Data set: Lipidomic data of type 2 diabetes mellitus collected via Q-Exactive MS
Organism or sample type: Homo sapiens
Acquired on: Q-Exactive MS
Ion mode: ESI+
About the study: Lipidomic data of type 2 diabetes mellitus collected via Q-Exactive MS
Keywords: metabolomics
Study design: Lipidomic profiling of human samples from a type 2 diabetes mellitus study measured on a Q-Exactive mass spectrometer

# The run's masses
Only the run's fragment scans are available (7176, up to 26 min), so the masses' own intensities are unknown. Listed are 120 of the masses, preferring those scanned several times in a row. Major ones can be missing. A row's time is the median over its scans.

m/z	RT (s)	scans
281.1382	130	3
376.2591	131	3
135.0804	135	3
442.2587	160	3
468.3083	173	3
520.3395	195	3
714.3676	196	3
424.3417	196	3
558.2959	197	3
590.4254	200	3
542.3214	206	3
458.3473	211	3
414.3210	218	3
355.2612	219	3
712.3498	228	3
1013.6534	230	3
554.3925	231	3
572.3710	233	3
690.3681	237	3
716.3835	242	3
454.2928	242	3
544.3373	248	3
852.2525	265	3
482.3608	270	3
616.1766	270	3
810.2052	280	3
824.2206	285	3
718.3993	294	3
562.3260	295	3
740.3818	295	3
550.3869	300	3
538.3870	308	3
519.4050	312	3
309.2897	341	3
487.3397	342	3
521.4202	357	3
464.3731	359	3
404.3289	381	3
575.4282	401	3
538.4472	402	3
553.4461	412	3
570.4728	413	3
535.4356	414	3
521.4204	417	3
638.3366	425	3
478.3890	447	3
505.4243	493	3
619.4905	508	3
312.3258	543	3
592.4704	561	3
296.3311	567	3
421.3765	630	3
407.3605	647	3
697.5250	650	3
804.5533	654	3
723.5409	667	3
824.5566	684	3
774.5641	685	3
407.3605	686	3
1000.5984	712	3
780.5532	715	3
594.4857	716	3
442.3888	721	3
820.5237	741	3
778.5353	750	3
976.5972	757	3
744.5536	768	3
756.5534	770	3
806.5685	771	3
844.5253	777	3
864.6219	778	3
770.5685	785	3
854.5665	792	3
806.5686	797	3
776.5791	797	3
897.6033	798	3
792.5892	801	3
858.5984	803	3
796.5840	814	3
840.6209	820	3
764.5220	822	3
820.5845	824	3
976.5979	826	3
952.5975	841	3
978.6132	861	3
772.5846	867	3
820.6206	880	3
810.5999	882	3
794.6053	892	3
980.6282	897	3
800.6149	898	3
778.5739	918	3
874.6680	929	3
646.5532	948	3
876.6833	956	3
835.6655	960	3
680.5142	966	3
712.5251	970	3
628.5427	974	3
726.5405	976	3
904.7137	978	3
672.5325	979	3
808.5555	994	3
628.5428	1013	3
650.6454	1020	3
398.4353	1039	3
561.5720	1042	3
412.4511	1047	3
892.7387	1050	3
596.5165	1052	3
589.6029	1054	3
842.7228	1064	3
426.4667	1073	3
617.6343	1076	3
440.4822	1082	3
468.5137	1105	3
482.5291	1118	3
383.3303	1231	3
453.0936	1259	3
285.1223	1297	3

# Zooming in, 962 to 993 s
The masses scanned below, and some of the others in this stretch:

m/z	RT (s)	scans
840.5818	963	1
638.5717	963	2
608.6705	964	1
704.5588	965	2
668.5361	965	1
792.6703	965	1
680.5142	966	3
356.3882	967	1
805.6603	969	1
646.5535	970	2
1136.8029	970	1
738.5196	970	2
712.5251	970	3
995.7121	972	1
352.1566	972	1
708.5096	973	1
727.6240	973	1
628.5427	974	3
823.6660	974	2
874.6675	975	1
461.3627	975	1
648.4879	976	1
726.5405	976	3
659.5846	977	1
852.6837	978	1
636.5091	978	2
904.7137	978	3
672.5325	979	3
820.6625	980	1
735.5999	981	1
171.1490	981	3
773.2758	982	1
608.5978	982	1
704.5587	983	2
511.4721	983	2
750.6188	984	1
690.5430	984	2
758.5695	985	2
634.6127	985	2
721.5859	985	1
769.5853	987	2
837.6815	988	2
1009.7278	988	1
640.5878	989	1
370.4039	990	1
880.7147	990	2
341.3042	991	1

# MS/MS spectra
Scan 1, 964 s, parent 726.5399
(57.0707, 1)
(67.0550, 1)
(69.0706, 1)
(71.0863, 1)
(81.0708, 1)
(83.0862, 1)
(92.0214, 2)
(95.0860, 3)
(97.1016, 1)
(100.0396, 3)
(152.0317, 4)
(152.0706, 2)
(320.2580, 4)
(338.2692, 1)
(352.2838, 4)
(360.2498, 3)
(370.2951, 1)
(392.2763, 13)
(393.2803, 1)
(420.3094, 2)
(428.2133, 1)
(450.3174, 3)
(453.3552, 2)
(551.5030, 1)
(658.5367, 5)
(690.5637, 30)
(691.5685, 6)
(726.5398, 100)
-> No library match. Formula: undetermined. Low-mass fragments fit 152.0706 C8H10NO2+, 100.0396 C4H6NO2+, 95.0860 C7H11+.

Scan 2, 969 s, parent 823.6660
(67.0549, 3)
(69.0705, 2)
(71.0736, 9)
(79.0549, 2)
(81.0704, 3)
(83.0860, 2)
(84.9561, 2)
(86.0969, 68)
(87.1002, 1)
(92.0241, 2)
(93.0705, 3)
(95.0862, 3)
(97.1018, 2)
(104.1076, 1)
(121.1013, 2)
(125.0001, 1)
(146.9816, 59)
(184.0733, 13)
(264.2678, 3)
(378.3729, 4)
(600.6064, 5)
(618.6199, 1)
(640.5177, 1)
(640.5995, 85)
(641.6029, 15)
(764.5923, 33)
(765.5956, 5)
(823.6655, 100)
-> The ion is C46H93N2NaO6P+. Estimated probability 0.98. Likely class: Sphingolipids.
Peak formulas, by exact mass: m/z 823.6655 C46H93N2NaO6P+ precursor; m/z 600.6064 C39H79NNaO+; m/z 378.3729 C23H49NNaO+; m/z 146.9816 C2H5NaO4P+; m/z 86.0969 C5H12N+

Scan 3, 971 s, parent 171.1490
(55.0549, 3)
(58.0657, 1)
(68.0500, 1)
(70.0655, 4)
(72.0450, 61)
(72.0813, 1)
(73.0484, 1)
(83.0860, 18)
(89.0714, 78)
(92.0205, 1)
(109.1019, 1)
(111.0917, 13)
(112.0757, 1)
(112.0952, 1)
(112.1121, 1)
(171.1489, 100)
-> Ion C9H19N2O+, likely [M+H]+ of C9H18N2O; structure open. Estimated probability 0.92.
Peak formulas, by exact mass: m/z 171.1489 C9H19N2O+ precursor; m/z 111.0917 C6H11N2+ (loss of C3H8O); m/z 89.0714 C3H9N2O+ (loss of C6H10); m/z 83.0860 C6H11+ (loss of C3H8N2O); m/z 72.0450 C3H6NO+ (loss of C6H13N); m/z 70.0655 C4H8N+; m/z 55.0549 C4H7+
Possible structures for C9H18N2O [M+H]+ (probability): 28% 3-Cyclohexyl-1,1-dimethylurea, CN(C)C(=O)NC1CCCCC1; 72% other

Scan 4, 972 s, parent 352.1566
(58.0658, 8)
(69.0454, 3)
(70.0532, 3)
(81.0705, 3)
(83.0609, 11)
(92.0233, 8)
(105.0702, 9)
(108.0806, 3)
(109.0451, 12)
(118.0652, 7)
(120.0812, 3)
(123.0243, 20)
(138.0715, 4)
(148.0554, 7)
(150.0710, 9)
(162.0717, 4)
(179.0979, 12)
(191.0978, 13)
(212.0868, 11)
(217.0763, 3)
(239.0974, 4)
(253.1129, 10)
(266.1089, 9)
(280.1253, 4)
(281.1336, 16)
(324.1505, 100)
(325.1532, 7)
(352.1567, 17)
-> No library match. Formula: undetermined. Low-mass fragments fit 118.0652 C8H8N+, 105.0702 C8H9+, 83.0609 C4H7N2+.

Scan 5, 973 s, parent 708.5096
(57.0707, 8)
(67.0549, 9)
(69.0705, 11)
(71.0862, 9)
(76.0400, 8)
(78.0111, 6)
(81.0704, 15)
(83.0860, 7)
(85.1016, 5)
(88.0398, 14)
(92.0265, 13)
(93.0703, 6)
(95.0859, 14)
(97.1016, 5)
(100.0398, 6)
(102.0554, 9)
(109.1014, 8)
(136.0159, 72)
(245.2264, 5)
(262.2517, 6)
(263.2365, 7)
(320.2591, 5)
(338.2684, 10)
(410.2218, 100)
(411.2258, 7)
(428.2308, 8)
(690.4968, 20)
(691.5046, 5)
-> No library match. Formula: undetermined. Low-mass fragments fit 109.1014 C8H13+, 102.0554 C4H8NO2+, 100.0398 C4H6NO2+, 97.1016 C7H13+, 95.0859 C7H11+, 93.0703 C7H9+, 88.0398 C3H6NO2+, 85.1016 C6H13+, 83.0860 C6H11+, 81.0704 C6H9+, 71.0862 C5H11+, 69.0705 C5H9+.

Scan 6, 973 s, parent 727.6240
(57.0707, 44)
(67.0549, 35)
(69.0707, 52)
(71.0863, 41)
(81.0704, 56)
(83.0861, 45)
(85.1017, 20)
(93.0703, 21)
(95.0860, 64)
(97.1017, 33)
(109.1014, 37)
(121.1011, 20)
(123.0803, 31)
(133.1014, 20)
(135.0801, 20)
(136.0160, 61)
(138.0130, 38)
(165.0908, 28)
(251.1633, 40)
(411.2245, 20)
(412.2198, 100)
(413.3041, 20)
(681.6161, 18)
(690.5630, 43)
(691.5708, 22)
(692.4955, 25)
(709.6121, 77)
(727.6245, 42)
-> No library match. Formula: undetermined. Low-mass fragments fit 133.1014 C10H13+, 123.0803 C8H11O+, 121.1011 C9H13+, 109.1014 C8H13+, 97.1017 C7H13+, 95.0860 C7H11+, 93.0703 C7H9+, 85.1017 C6H13+, 83.0861 C6H11+, 81.0704 C6H9+, 67.0549 C5H7+.

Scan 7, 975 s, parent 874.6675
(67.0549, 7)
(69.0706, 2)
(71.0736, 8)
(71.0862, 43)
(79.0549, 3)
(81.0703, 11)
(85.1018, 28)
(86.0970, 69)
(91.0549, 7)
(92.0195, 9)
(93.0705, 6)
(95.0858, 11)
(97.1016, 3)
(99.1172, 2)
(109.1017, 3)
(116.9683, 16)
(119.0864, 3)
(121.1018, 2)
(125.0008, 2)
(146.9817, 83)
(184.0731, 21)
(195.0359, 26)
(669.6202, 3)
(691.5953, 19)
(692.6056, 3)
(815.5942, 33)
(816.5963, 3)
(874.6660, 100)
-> Best ion formula, uncertain: C50H94NNaO7P+. Estimated probability 0.50.
Peak formulas, by exact mass: m/z 874.6660 C50H94NNaO7P+ precursor; m/z 815.5942 C47H85NaO7P+ (loss of C3H9N); m/z 146.9817 C2H5NaO4P+; m/z 109.1017 C8H13+; m/z 97.1016 C7H13+; m/z 95.0858 C7H11+; m/z 93.0705 C7H9+; m/z 91.0549 C7H7+; m/z 86.0970 C5H12N+; m/z 85.1018 C6H13+; m/z 81.0703 C6H9+; m/z 71.0862 C5H11+; m/z 67.0549 C5H7+

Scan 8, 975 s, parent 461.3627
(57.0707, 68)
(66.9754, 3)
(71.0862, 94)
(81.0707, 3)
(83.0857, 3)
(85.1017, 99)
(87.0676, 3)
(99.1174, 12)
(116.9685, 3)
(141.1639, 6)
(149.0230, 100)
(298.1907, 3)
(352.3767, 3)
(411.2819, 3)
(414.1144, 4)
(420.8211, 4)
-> Tentatively CC(C)CCCCCCCCOC(=O)c1ccccc1C(=O)OCCCCCCCC(C)C or a related isomer (C29H48O4, [M+H]+). Estimated probability 0.51.
Peak formulas, by exact mass: m/z 149.0230 C8H5O3+; m/z 141.1639 C10H21+; m/z 99.1174 C7H15+; m/z 85.1017 C6H13+; m/z 71.0862 C5H11+; m/z 57.0707 C4H9+
Possible structures for C29H48O4 [M+H]+ (probability): 16% CC(C)CCCCCCCCOC(=O)c1ccccc1C(=O)OCCCCCCCC(C)C; 8% 1-O-decyl 2-O-undecyl benzene-1,2-dicarboxylate, CCCCCCCCCCCOC(=O)c1ccccc1C(=O)OCCCCCCCCCC; 5% CC(C)CCCCCCCCCCOC(=O)c1ccccc1C(=O)OCCCCCC(C)C; 4% 1-O-decyl 2-O-(9-methyldecyl) benzene-1,2-dicarboxylate, CCCCCCCCCCOC(=O)c1ccccc1C(=O)OCCCCCCCCC(C)C; 3% 2-O-(8-methylnonyl) 1-O-undecyl benzene-1,2-dicarboxylate, CCCCCCCCCCCOC(=O)c1ccccc1C(=O)OCCCCCCCC(C)C; 64% other

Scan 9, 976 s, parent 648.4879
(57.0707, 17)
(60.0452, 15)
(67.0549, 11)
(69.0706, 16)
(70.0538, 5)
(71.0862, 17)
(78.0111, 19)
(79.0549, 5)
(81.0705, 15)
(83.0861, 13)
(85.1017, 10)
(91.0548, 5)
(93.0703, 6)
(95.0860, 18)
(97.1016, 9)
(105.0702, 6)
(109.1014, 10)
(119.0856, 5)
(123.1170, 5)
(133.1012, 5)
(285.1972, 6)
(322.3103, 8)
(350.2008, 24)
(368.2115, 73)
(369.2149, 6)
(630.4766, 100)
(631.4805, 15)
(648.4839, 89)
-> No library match. Formula: undetermined. Low-mass fragments fit 133.1012 C10H13+, 109.1014 C8H13+, 105.0702 C8H9+, 97.1016 C7H13+, 95.0860 C7H11+, 93.0703 C7H9+, 85.1017 C6H13+, 83.0861 C6H11+, 81.0705 C6H9+, 79.0549 C6H7+, 71.0862 C5H11+, 69.0706 C5H9+.

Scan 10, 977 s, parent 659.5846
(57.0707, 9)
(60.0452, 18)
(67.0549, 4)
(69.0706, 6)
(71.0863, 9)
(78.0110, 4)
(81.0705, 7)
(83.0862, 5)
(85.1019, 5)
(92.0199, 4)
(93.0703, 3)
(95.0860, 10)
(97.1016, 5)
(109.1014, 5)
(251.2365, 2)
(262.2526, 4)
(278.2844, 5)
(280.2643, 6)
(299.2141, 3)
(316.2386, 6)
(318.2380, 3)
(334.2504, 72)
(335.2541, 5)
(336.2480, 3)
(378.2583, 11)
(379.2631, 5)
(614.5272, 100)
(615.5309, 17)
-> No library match. Formula: undetermined. Low-mass fragments fit 109.1014 C8H13+, 95.0860 C7H11+, 83.0862 C6H11+, 81.0705 C6H9+, 69.0706 C5H9+.

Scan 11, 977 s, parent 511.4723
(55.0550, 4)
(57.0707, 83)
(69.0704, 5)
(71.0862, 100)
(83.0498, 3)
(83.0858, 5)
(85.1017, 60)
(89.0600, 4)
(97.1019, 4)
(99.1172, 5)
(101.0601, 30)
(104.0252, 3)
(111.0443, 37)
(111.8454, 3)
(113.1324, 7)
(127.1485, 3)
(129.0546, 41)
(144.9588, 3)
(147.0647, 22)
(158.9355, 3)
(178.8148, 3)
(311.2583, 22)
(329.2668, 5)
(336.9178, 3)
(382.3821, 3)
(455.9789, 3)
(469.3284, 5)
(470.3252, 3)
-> The ion is C32H63O4+. Estimated probability 0.99.
Peak formulas, by exact mass: m/z 311.2583 C19H35O3+; m/z 147.0647 C6H11O4+; m/z 129.0546 C6H9O3+; m/z 113.1324 C8H17+; m/z 111.0443 C6H7O2+; m/z 101.0601 C5H9O2+; m/z 99.1172 C7H15+; m/z 85.1017 C6H13+; m/z 83.0858 C6H11+; m/z 71.0862 C5H11+; m/z 69.0704 C5H9+; m/z 57.0707 C4H9+; m/z 55.0550 C4H7+

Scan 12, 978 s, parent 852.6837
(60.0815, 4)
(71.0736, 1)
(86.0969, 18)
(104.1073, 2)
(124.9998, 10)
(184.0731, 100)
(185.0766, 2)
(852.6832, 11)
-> Level 3: PC O-42:4 | C50H94NO7P | [M+H]+. Only the total of carbons and double bonds is known.
Peak formulas, by exact mass: m/z 852.6832 C50H95NO7P+ precursor; m/z 184.0731 C5H15NO4P+; m/z 124.9998 C2H6O4P+; m/z 86.0969 C5H12N+

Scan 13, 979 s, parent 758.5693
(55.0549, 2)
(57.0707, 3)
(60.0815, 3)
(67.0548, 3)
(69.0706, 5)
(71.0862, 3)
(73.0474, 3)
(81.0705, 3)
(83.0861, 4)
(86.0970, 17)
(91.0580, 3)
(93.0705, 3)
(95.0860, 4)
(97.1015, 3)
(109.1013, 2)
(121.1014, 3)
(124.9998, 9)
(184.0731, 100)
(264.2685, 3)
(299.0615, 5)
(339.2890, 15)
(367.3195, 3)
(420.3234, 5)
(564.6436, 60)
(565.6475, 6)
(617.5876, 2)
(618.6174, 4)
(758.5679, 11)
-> phosphatidylcholine; PC 34:2; C42H80NO8P; [M+H]+.
Peak formulas, by exact mass: m/z 758.5679 C42H81NO8P+ precursor; m/z 184.0731 C5H15NO4P+; m/z 124.9998 C2H6O4P+; m/z 86.0970 C5H12N+; m/z 69.0706 C5H9+

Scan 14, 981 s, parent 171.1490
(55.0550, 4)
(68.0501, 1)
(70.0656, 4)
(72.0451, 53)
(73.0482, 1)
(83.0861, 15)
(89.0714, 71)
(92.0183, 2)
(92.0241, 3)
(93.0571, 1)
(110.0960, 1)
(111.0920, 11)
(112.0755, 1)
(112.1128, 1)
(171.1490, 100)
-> Ion C9H19N2O+, likely [M+H]+ of C9H18N2O; structure open. Estimated probability 0.92.
Peak formulas, by exact mass: m/z 171.1490 C9H19N2O+ precursor; m/z 111.0920 C6H11N2+ (loss of C3H8O); m/z 89.0714 C3H9N2O+ (loss of C6H10); m/z 83.0861 C6H11+ (loss of C3H8N2O); m/z 72.0451 C3H6NO+ (loss of C6H13N); m/z 70.0656 C4H8N+; m/z 55.0550 C4H7+
Possible structures for C9H18N2O [M+H]+ (probability): 28% 3-Cyclohexyl-1,1-dimethylurea, CN(C)C(=O)NC1CCCCC1; 72% other

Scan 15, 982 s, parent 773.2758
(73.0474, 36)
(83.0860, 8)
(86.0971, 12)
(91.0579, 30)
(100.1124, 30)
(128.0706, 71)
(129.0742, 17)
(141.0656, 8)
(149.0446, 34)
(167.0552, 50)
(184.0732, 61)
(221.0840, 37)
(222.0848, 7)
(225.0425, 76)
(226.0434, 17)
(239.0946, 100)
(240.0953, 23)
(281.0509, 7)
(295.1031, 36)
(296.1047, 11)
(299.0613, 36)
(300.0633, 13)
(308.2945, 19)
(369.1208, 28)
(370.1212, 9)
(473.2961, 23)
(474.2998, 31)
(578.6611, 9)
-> Likely siloxane background ion. Estimated probability 0.95.

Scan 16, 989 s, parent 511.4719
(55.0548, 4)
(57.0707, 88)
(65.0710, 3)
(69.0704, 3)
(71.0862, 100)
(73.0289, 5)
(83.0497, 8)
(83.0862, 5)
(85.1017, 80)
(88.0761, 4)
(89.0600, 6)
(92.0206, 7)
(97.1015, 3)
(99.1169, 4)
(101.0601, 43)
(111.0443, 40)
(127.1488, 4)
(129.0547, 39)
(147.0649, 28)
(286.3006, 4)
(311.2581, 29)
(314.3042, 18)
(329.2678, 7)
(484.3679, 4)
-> The ion is C32H63O4+. Estimated probability 0.99.
Peak formulas, by exact mass: m/z 311.2581 C19H35O3+; m/z 147.0649 C6H11O4+; m/z 129.0547 C6H9O3+; m/z 111.0443 C6H7O2+; m/z 101.0601 C5H9O2+; m/z 99.1169 C7H15+; m/z 85.1017 C6H13+; m/z 83.0862 C6H11+; m/z 83.0497 C5H7O+; m/z 73.0289 C3H5O2+; m/z 71.0862 C5H11+; m/z 57.0707 C4H9+

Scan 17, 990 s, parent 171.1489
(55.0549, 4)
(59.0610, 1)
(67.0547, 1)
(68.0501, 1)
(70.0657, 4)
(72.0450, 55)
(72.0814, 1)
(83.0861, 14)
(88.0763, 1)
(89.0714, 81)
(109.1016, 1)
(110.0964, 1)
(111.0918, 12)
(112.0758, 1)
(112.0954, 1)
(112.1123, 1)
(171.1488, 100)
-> Ion C9H19N2O+, likely [M+H]+ of C9H18N2O; structure open. Estimated probability 0.92.
Peak formulas, by exact mass: m/z 171.1488 C9H19N2O+ precursor; m/z 111.0918 C6H11N2+ (loss of C3H8O); m/z 89.0714 C3H9N2O+ (loss of C6H10); m/z 83.0861 C6H11+ (loss of C3H8N2O); m/z 72.0450 C3H6NO+ (loss of C6H13N); m/z 70.0657 C4H8N+; m/z 55.0549 C4H7+
Possible structures for C9H18N2O [M+H]+ (probability): 28% 3-Cyclohexyl-1,1-dimethylurea, CN(C)C(=O)NC1CCCCC1; 72% other

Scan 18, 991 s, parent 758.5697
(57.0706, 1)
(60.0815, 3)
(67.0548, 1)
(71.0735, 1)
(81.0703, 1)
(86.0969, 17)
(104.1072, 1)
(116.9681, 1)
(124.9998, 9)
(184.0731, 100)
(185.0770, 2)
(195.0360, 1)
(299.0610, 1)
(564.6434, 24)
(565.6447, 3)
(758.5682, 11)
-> Fragments are those of a phosphatidylcholine. Mass fits PC 34:2, C42H80NO8P, as [M+H]+.
Peak formulas, by exact mass: m/z 758.5682 C42H81NO8P+ precursor; m/z 184.0731 C5H15NO4P+; m/z 124.9998 C2H6O4P+; m/z 86.0969 C5H12N+

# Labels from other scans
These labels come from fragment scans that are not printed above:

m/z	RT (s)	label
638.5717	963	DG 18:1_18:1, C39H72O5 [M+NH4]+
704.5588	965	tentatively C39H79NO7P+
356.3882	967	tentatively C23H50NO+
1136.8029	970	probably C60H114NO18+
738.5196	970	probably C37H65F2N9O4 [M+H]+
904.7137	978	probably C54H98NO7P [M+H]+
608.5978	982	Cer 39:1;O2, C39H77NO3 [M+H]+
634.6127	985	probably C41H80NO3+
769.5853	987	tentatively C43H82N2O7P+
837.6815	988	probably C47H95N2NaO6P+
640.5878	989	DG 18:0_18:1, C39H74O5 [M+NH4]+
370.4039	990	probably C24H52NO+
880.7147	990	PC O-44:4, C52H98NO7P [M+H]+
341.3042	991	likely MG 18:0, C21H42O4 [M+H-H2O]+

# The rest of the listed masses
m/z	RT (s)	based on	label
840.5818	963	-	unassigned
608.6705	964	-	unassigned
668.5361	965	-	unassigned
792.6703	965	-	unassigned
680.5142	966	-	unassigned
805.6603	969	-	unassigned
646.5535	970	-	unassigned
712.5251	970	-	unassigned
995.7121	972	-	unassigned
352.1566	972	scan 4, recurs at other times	unassigned (perhaps background, or a peak's tail)
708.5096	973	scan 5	unassigned
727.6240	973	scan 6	unassigned
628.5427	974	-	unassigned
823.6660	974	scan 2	C46H93N2NaO6P+
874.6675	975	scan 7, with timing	probably [M+Na]+ of the molecule that gives 852.6837 (PC O-42:4)
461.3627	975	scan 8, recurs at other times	tentatively CC(C)CCCCCCCCOC(=O)c1ccccc1C(=O)OCCCCCCCC(C)C or an isomer, C29H48O4 [M+H]+, usually a lab contaminant (perhaps background, or a peak's tail)
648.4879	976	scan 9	unassigned
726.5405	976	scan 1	unassigned
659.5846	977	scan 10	unassigned
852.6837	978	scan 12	PC O-42:4, C50H94NO7P [M+H]+
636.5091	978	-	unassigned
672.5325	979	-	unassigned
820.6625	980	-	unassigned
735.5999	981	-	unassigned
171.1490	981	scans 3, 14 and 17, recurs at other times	probably C9H18N2O [M+H]+ (perhaps background, or a peak's tail)
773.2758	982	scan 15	probably a siloxane background ion
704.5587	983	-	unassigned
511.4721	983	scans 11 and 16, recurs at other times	C32H63O4+ (perhaps background, or a peak's tail)
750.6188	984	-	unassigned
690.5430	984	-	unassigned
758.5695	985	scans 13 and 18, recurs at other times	PC 34:2, C42H80NO8P [M+H]+ (perhaps background, or a peak's tail)
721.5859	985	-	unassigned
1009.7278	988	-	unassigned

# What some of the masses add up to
- At 978 s, 2 masses probably come from one molecule, PC O-42:4 (C50H94NO7P): 852.6837 [M+H]+ and 874.6675 [M+Na]+.